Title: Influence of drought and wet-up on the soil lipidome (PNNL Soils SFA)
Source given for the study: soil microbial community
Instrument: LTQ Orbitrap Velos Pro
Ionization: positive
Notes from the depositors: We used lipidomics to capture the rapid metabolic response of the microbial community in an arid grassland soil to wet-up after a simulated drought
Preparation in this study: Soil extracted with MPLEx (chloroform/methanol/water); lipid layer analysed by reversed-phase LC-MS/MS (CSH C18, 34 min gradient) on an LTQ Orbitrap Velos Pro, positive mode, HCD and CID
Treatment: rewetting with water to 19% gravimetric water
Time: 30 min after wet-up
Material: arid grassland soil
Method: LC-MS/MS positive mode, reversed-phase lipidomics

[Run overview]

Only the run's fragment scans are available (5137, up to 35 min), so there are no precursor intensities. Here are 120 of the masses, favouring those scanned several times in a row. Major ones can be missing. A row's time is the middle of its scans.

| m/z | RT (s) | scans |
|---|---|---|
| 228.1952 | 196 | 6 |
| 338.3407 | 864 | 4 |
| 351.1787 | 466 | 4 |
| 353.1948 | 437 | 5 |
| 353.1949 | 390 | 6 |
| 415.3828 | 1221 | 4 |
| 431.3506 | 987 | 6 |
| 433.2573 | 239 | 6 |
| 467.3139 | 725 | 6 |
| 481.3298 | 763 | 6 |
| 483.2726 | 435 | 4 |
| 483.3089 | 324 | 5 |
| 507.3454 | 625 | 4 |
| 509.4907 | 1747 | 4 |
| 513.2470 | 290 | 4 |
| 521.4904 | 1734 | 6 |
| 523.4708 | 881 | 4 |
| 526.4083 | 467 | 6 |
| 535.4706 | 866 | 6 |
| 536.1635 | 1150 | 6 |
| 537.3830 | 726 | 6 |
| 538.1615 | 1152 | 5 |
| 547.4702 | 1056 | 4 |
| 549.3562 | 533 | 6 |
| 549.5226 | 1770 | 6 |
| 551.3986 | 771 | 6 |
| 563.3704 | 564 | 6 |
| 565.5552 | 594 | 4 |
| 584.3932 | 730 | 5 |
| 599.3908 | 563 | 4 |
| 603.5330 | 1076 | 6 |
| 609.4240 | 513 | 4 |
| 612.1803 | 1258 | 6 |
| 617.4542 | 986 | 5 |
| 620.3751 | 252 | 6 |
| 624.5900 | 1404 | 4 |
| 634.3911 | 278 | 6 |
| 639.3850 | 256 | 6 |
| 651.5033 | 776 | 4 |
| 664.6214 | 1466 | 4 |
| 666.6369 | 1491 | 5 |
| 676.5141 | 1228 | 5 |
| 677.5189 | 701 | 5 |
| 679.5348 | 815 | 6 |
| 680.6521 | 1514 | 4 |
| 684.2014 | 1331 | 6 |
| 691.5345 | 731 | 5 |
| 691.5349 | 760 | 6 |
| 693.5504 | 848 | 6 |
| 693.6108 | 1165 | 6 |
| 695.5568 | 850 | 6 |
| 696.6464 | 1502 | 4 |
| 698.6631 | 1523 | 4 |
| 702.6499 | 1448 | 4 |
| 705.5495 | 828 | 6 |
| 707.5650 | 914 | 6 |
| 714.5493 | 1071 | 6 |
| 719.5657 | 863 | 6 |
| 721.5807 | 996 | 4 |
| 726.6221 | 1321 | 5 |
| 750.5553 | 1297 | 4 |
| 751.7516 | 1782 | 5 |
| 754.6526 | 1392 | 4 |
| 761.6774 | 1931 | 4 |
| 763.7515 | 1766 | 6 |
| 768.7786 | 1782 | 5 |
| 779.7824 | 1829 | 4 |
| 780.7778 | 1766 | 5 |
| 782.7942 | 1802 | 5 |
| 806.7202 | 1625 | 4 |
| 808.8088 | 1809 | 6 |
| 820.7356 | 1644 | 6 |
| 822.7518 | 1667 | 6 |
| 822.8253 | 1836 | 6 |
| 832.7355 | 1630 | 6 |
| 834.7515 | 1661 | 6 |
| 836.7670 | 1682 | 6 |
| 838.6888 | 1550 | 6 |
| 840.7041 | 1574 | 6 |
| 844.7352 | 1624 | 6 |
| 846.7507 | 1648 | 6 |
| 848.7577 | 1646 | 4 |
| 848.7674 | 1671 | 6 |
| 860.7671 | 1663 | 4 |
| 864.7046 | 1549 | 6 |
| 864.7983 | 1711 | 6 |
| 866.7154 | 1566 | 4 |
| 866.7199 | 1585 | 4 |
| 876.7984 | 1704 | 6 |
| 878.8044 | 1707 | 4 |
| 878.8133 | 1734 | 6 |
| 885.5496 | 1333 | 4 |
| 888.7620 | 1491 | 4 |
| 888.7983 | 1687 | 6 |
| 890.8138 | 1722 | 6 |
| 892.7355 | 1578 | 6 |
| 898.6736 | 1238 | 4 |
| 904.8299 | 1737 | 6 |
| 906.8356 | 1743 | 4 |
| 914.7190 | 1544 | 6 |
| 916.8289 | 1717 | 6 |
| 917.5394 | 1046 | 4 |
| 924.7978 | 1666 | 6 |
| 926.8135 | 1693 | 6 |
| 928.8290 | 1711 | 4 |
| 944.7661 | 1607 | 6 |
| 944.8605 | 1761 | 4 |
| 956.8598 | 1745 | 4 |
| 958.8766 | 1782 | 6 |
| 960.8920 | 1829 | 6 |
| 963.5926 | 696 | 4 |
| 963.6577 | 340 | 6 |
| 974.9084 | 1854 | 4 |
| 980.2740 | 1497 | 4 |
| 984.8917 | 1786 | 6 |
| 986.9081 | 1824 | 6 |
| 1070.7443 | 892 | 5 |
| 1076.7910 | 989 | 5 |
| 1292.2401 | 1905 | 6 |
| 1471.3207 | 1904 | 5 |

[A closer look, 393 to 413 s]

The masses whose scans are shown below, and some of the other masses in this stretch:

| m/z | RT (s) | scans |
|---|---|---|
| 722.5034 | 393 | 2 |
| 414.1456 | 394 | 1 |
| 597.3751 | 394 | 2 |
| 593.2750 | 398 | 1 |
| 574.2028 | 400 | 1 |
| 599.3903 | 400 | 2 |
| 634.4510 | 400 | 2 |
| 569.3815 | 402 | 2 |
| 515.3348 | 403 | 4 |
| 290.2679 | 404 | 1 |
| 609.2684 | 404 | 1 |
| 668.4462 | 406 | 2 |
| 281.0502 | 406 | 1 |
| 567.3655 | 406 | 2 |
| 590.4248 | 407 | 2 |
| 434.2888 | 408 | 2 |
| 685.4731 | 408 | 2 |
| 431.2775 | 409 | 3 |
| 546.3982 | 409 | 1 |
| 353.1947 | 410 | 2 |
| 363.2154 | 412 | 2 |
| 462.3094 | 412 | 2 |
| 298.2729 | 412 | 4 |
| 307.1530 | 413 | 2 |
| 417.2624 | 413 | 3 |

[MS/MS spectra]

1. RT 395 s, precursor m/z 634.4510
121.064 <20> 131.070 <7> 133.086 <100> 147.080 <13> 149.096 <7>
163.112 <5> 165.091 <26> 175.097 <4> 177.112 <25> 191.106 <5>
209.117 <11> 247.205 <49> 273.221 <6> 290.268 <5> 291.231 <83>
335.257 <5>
[M+NH4]+ of C33H60O10; best candidate, uncertain: Nonoxynol-9, CCCCCCCCCc1ccc(OCCOCCOCCOCCOCCOCCOCCOCCOCCO)cc1. Confidence 0.52. Likely class: Phenol ethers.
Peaks: 121.064 C8H9O+; 131.070 C6H11O3+; 133.086 C6H13O3+; 147.080 C10H11O+; 149.096 C10H13O+; 163.112 C11H15O+; 165.091 C10H13O2+; 175.097 C8H15O4+; 177.112 C8H17O4+; 191.106 C12H15O2+; 209.117 C12H17O3+; 247.205 C17H27O+; 273.221 C19H29O+; 290.268 C16H36NO3+; 291.231 C19H31O2+; 335.257 C21H35O3+
Possible structures for C33H60O10 [M+NH4]+ (probability): Nonoxynol-9, CCCCCCCCCc1ccc(OCCOCCOCCOCCOCCOCCOCCOCCOCCO)cc1: 0.52; CCC(C)CCC(CC)c1ccc(OCCOCCOCCOCCOCCOCCOCCOCCOCCO)cc1: 0.07; CCC(C)CC(C)(CC)c1ccc(OCCOCCOCCOCCOCCOCCOCCOCCOCCO)cc1: 0.06; CCCCCCC(C)(C)c1ccc(OCCOCCOCCOCCOCCOCCOCCOCCOCCO)cc1: 0.05; other: 0.30

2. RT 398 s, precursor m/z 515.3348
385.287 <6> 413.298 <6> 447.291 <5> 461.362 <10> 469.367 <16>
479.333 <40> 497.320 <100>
The ion is C31H47O6+. A better scan would help confirm this.

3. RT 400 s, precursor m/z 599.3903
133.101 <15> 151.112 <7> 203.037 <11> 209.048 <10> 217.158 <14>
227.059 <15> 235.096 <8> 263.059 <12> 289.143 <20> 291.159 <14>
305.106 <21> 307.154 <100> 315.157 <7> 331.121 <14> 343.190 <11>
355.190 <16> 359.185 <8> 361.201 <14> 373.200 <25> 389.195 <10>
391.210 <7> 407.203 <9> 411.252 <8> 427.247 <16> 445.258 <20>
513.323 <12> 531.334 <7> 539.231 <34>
Best ion formula, uncertain: C36H55O7+. Confidence 0.74.
Peaks: 133.101 C10H13+; 151.112 C10H15O+; 217.158 C15H21O+; 235.096 C13H15O4+; 289.143 C17H21O4+; 291.159 C17H23O4+; 307.154 C17H23O5+; 315.157 C19H23O4+; 343.190 C21H27O4+; 355.190 C22H27O4+; 359.185 C21H27O5+; 361.201 C21H29O5+; 373.200 C22H29O5+; 389.195 C22H29O6+; 391.210 C22H31O6+; 411.252 C26H35O4+; 427.247 C26H35O5+; 445.258 C26H37O6+

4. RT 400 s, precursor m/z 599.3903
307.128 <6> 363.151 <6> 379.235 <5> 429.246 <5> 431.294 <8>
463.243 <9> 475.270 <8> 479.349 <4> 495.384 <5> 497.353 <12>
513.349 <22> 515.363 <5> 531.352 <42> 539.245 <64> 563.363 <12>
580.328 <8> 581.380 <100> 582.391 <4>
Best ion formula, uncertain: C36H55O7+. A better scan would help confirm this. Some main peaks are unassigned, so the spectrum may be mixed.

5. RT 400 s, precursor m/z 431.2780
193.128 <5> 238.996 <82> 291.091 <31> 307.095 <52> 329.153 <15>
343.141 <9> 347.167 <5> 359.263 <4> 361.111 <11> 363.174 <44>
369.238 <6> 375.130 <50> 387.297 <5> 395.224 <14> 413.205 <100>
Best ion formula, uncertain: C26H39O5+. A better scan would help confirm this. Some main peaks are unassigned, so the spectrum may be mixed.

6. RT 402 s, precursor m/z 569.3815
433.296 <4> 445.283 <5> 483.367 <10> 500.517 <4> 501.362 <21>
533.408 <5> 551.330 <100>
The ion is C35H53O6+. A better scan would help confirm this. Some main peaks are unassigned, so the spectrum may be mixed.

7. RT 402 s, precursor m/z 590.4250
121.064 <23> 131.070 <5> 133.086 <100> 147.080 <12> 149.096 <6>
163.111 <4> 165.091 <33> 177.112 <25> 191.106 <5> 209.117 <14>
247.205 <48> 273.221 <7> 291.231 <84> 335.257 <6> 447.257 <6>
Tentatively CCCCCCCCCc1ccc(OCCOCCOCCOCCOCCOCCOCCOCCO)cc1 or a related isomer (C31H56O9, [M+NH4]+). Confidence 0.52.
Peaks: 121.064 C8H9O+; 131.070 C6H11O3+; 147.080 C10H11O+; 149.096 C10H13O+; 163.111 C11H15O+; 165.091 C10H13O2+; 191.106 C12H15O2+; 209.117 C12H17O3+; 247.205 C17H27O+; 273.221 C19H29O+; 291.231 C19H31O2+; 447.257 C22H39O9+
Possible structures for C31H56O9 [M+NH4]+ (probability): CCCCCCCCCc1ccc(OCCOCCOCCOCCOCCOCCOCCOCCO)cc1: 0.32; CCCCCCC(C)(C)c1ccc(OCCOCCOCCOCCOCCOCCOCCOCCO)cc1: 0.06; CCC(C)CCC(CC)c1ccc(OCCOCCOCCOCCOCCOCCOCCOCCO)cc1: 0.04; CCCCC(CCCC)c1ccc(OCCOCCOCCOCCOCCOCCOCCOCCO)cc1: 0.04; CCCCCC(C)(CC)c1ccc(OCCOCCOCCOCCOCCOCCOCCOCCO)cc1: 0.03; other: 0.51

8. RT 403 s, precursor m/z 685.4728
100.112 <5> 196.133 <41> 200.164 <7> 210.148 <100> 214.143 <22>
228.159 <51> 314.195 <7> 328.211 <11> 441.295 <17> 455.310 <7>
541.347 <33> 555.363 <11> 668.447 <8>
Ion C35H65N4O9+, likely [M+NH4]+ of C35H61N3O9; structure open. Confidence 0.98. Likely class: Peptidomimetics.
Peaks: 100.112 C6H14N+; 196.133 C11H18NO2+; 200.164 C11H22NO2+; 210.148 C12H20NO2+; 214.143 C11H20NO3+; 228.159 C12H22NO3+; 314.195 C16H28NO5+; 328.211 C17H30NO5+; 441.295 C23H41N2O6+; 455.310 C24H43N2O6+; 541.347 C28H49N2O8+; 555.363 C29H51N2O8+; 668.447 C35H62N3O9+
Possible structures for C35H61N3O9 [M+NH4]+ (probability): Enniatin A1, CCC(C)C1C(=O)OC(C(C)C)C(=O)N(C)C(C(C)CC)C(=O)OC(C(C)C)C(=O)N(C)C(C(C)C)C(=O)OC(C(C)C)C(=O)N1C: 0.10; CCC(C)C1C(=O)OC(C(C)C)C(=O)N(C)C(CC(C)C)C(=O)OC(C(C)C)C(=O)N(C)C(C(C)C)C(=O)OC(C(C)C)C(=O)N1C: 0.03; other: 0.87

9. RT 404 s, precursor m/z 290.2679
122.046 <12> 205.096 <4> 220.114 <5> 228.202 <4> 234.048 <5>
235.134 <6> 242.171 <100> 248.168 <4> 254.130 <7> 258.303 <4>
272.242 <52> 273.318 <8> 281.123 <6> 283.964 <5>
Best ion formula, uncertain: C16H36NO3+. A better scan would help confirm this. Some main peaks are unassigned, so the spectrum may be mixed.

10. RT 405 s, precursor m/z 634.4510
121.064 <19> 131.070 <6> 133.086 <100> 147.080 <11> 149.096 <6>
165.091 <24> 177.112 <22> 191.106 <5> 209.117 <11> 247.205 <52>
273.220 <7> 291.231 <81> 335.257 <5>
[M+NH4]+ of C33H60O10; best candidate, uncertain: Nonoxynol-9, CCCCCCCCCc1ccc(OCCOCCOCCOCCOCCOCCOCCOCCOCCO)cc1. Confidence 0.52. Likely class: Phenol ethers.
Peaks: 121.064 C8H9O+; 131.070 C6H11O3+; 133.086 C6H13O3+; 147.080 C10H11O+; 149.096 C10H13O+; 165.091 C10H13O2+; 177.112 C8H17O4+; 191.106 C12H15O2+; 209.117 C12H17O3+; 247.205 C17H27O+; 273.220 C19H29O+; 291.231 C19H31O2+; 335.257 C21H35O3+
Possible structures for C33H60O10 [M+NH4]+ (probability): Nonoxynol-9, CCCCCCCCCc1ccc(OCCOCCOCCOCCOCCOCCOCCOCCOCCO)cc1: 0.52; CCC(C)CCC(CC)c1ccc(OCCOCCOCCOCCOCCOCCOCCOCCOCCO)cc1: 0.07; CCC(C)CC(C)(CC)c1ccc(OCCOCCOCCOCCOCCOCCOCCOCCOCCO)cc1: 0.06; CCCCCCC(C)(C)c1ccc(OCCOCCOCCOCCOCCOCCOCCOCCOCCO)cc1: 0.05; other: 0.30

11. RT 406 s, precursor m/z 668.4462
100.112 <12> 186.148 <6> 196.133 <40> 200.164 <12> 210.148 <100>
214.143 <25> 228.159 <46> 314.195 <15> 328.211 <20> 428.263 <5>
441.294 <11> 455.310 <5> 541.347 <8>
Comes out with scan 8, and the two masses fit one molecule, C35H61N3O9, as [M+NH4]+ there and [M+H]+ here. Tentatively CCC(C)C1C(=O)OC(C(C)C)C(=O)N(C)C(CC(C)C)C(=O)OC(C(C)C)C(=O)N(C)C(C(C)C)C(=O)OC(C(C)C)C(=O)N1C or a related isomer (C35H61N3O9, [M+H]+). Confidence 0.52. Likely class: Peptidomimetics.
Peaks: 100.112 C6H14N+; 186.148 C10H20NO2+; 196.133 C11H18NO2+; 200.164 C11H22NO2+; 210.148 C12H20NO2+; 214.143 C11H20NO3+; 228.159 C12H22NO3+; 314.195 C16H28NO5+; 328.211 C17H30NO5+; 428.263 C22H38NO7+; 441.294 C23H41N2O6+; 455.310 C24H43N2O6+; 541.347 C28H49N2O8+

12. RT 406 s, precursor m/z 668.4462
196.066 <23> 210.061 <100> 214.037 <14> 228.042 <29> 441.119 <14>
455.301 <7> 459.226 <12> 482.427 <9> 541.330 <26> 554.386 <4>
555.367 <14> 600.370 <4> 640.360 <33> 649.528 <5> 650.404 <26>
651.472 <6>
Appears at about the same time as scan 8, and together they fit one molecule, C35H61N3O9, as [M+NH4]+ there and [M+H]+ here. So this ion is probably C35H62N3O9+.

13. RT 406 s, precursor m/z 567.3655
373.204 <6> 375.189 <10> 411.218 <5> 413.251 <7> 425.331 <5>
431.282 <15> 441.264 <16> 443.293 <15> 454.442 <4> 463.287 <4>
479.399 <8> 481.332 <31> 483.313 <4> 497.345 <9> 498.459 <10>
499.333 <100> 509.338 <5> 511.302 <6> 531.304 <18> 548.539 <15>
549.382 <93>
The ion is C35H51O6+. A better scan would help confirm this. Some main peaks are unassigned, so the spectrum may be mixed.

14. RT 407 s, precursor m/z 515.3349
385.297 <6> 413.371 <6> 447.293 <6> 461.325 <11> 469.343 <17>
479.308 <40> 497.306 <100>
The ion is C31H47O6+. A better scan would help confirm this. Some main peaks are unassigned, so the spectrum may be mixed.

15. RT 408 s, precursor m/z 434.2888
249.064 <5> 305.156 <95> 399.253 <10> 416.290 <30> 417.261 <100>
Best ion formula, uncertain: C25H40NO5+. Some main peaks are unassigned, so the spectrum may be mixed.

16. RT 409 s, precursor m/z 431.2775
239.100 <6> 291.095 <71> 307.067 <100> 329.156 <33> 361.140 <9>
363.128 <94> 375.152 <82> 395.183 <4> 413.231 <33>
The ion is C26H39O5+. A better scan would help confirm this. Some main peaks are unassigned, so the spectrum may be mixed.

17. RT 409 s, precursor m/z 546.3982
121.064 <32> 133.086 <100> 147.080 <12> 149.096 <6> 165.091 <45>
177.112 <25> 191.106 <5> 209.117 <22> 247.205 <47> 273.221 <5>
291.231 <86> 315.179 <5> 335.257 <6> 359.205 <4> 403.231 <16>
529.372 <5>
Tentatively CCCCCCCCCc1ccc(OCCOCCOCCOCCOCCOCCOCCO)cc1 or a related isomer (C29H52O8, [M+NH4]+). Confidence 0.51.
Peaks: 121.064 C8H9O+; 147.080 C10H11O+; 149.096 C10H13O+; 165.091 C10H13O2+; 191.106 C12H15O2+; 209.117 C12H17O3+; 247.205 C17H27O+; 273.221 C19H29O+; 291.231 C19H31O2+; 315.179 C16H27O6+; 359.205 C18H31O7+; 403.231 C20H35O8+; 529.372 C29H53O8+
Possible structures for C29H52O8 [M+NH4]+ (probability): CCCCCCCCCc1ccc(OCCOCCOCCOCCOCCOCCOCCO)cc1: 0.21; CCCCCCC(C)(C)c1ccc(OCCOCCOCCOCCOCCOCCOCCO)cc1: 0.17; other: 0.62

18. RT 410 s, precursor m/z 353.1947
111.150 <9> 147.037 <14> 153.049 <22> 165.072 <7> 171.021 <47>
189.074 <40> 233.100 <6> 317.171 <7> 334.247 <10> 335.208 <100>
The ion is C19H29O6+. A better scan would help confirm this. Some main peaks are unassigned, so the spectrum may be mixed.

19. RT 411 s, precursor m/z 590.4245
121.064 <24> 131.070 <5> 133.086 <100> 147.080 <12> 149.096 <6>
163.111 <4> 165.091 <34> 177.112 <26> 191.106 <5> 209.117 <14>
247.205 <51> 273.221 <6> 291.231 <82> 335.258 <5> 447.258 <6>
Tentatively CCCCCCCCCc1ccc(OCCOCCOCCOCCOCCOCCOCCOCCO)cc1 or a related isomer (C31H56O9, [M+NH4]+). Confidence 0.52.
Peaks: 121.064 C8H9O+; 131.070 C6H11O3+; 147.080 C10H11O+; 149.096 C10H13O+; 163.111 C11H15O+; 165.091 C10H13O2+; 191.106 C12H15O2+; 209.117 C12H17O3+; 247.205 C17H27O+; 273.221 C19H29O+; 291.231 C19H31O2+; 447.258 C22H39O9+
Possible structures for C31H56O9 [M+NH4]+ (probability): CCCCCCCCCc1ccc(OCCOCCOCCOCCOCCOCCOCCOCCO)cc1: 0.32; CCCCCCC(C)(C)c1ccc(OCCOCCOCCOCCOCCOCCOCCOCCO)cc1: 0.06; CCC(C)CCC(CC)c1ccc(OCCOCCOCCOCCOCCOCCOCCOCCO)cc1: 0.04; CCCCC(CCCC)c1ccc(OCCOCCOCCOCCOCCOCCOCCOCCO)cc1: 0.04; CCCCCC(C)(CC)c1ccc(OCCOCCOCCOCCOCCOCCOCCOCCO)cc1: 0.03; other: 0.51

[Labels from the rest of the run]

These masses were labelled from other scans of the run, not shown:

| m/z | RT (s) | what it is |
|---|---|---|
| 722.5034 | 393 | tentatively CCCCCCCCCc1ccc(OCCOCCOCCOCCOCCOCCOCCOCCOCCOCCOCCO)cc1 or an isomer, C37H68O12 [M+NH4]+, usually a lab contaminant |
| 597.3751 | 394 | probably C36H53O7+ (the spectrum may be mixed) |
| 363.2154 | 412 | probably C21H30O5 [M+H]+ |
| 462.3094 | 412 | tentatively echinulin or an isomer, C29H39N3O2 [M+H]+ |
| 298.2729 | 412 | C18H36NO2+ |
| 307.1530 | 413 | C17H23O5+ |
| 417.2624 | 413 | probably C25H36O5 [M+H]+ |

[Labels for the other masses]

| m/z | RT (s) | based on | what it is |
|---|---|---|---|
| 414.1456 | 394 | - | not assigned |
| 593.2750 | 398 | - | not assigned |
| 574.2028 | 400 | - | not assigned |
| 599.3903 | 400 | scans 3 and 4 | tentatively C36H55O7+ |
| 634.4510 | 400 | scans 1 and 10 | tentatively Nonoxynol-9, C33H60O10 [M+NH4]+, usually a lab contaminant |
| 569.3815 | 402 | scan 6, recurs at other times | probably C35H53O6+ (the spectrum may be mixed) (perhaps background, or a peak's tail) |
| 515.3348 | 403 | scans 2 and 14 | probably C31H47O6+ |
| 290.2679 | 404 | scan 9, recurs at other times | tentatively C16H36NO3+ (the spectrum may be mixed) (perhaps background, or a peak's tail) |
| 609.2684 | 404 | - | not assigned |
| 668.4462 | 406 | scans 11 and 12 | tentatively CCC(C)C1C(=O)OC(C(C)C)C(=O)N(C)C(CC(C)C)C(=O)OC(C(C)C)C(=O)N(C)C(C(C)C)C(=O)OC(C(C)C)C(=O)N1C or an isomer, C35H61N3O9 [M+H]+ |
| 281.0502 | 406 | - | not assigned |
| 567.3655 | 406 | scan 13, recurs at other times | probably C35H51O6+ (the spectrum may be mixed) (perhaps background, or a peak's tail) |
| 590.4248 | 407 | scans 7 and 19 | tentatively CCCCCCCCCc1ccc(OCCOCCOCCOCCOCCOCCOCCOCCO)cc1 or an isomer, C31H56O9 [M+NH4]+, usually a lab contaminant |
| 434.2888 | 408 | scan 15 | tentatively C25H40NO5+ (the spectrum may be mixed) |
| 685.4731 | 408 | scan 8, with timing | probably [M+NH4]+ of the molecule that gives 668.4462 (C35H61N3O9) |
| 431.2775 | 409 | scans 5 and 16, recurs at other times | tentatively C26H39O5+ (the spectrum may be mixed) (perhaps background, or a peak's tail) |
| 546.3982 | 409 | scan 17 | tentatively CCCCCCCCCc1ccc(OCCOCCOCCOCCOCCOCCOCCO)cc1 or an isomer, C29H52O8 [M+NH4]+, usually a lab contaminant |
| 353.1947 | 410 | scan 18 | probably C19H29O6+ (the spectrum may be mixed) |

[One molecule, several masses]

- At 406 s, 2 masses probably come from one molecule, tentatively CCC(C)C1C(=O)OC(C(C)C)C(=O)N(C)C(CC(C)C)C(=O)OC(C(C)C)C(=O)N(C)C(C(C)C)C(=O)OC(C(C)C)C(=O)N1C or an isomer (C35H61N3O9): 668.4462 [M+H]+ and 685.4731 [M+NH4]+.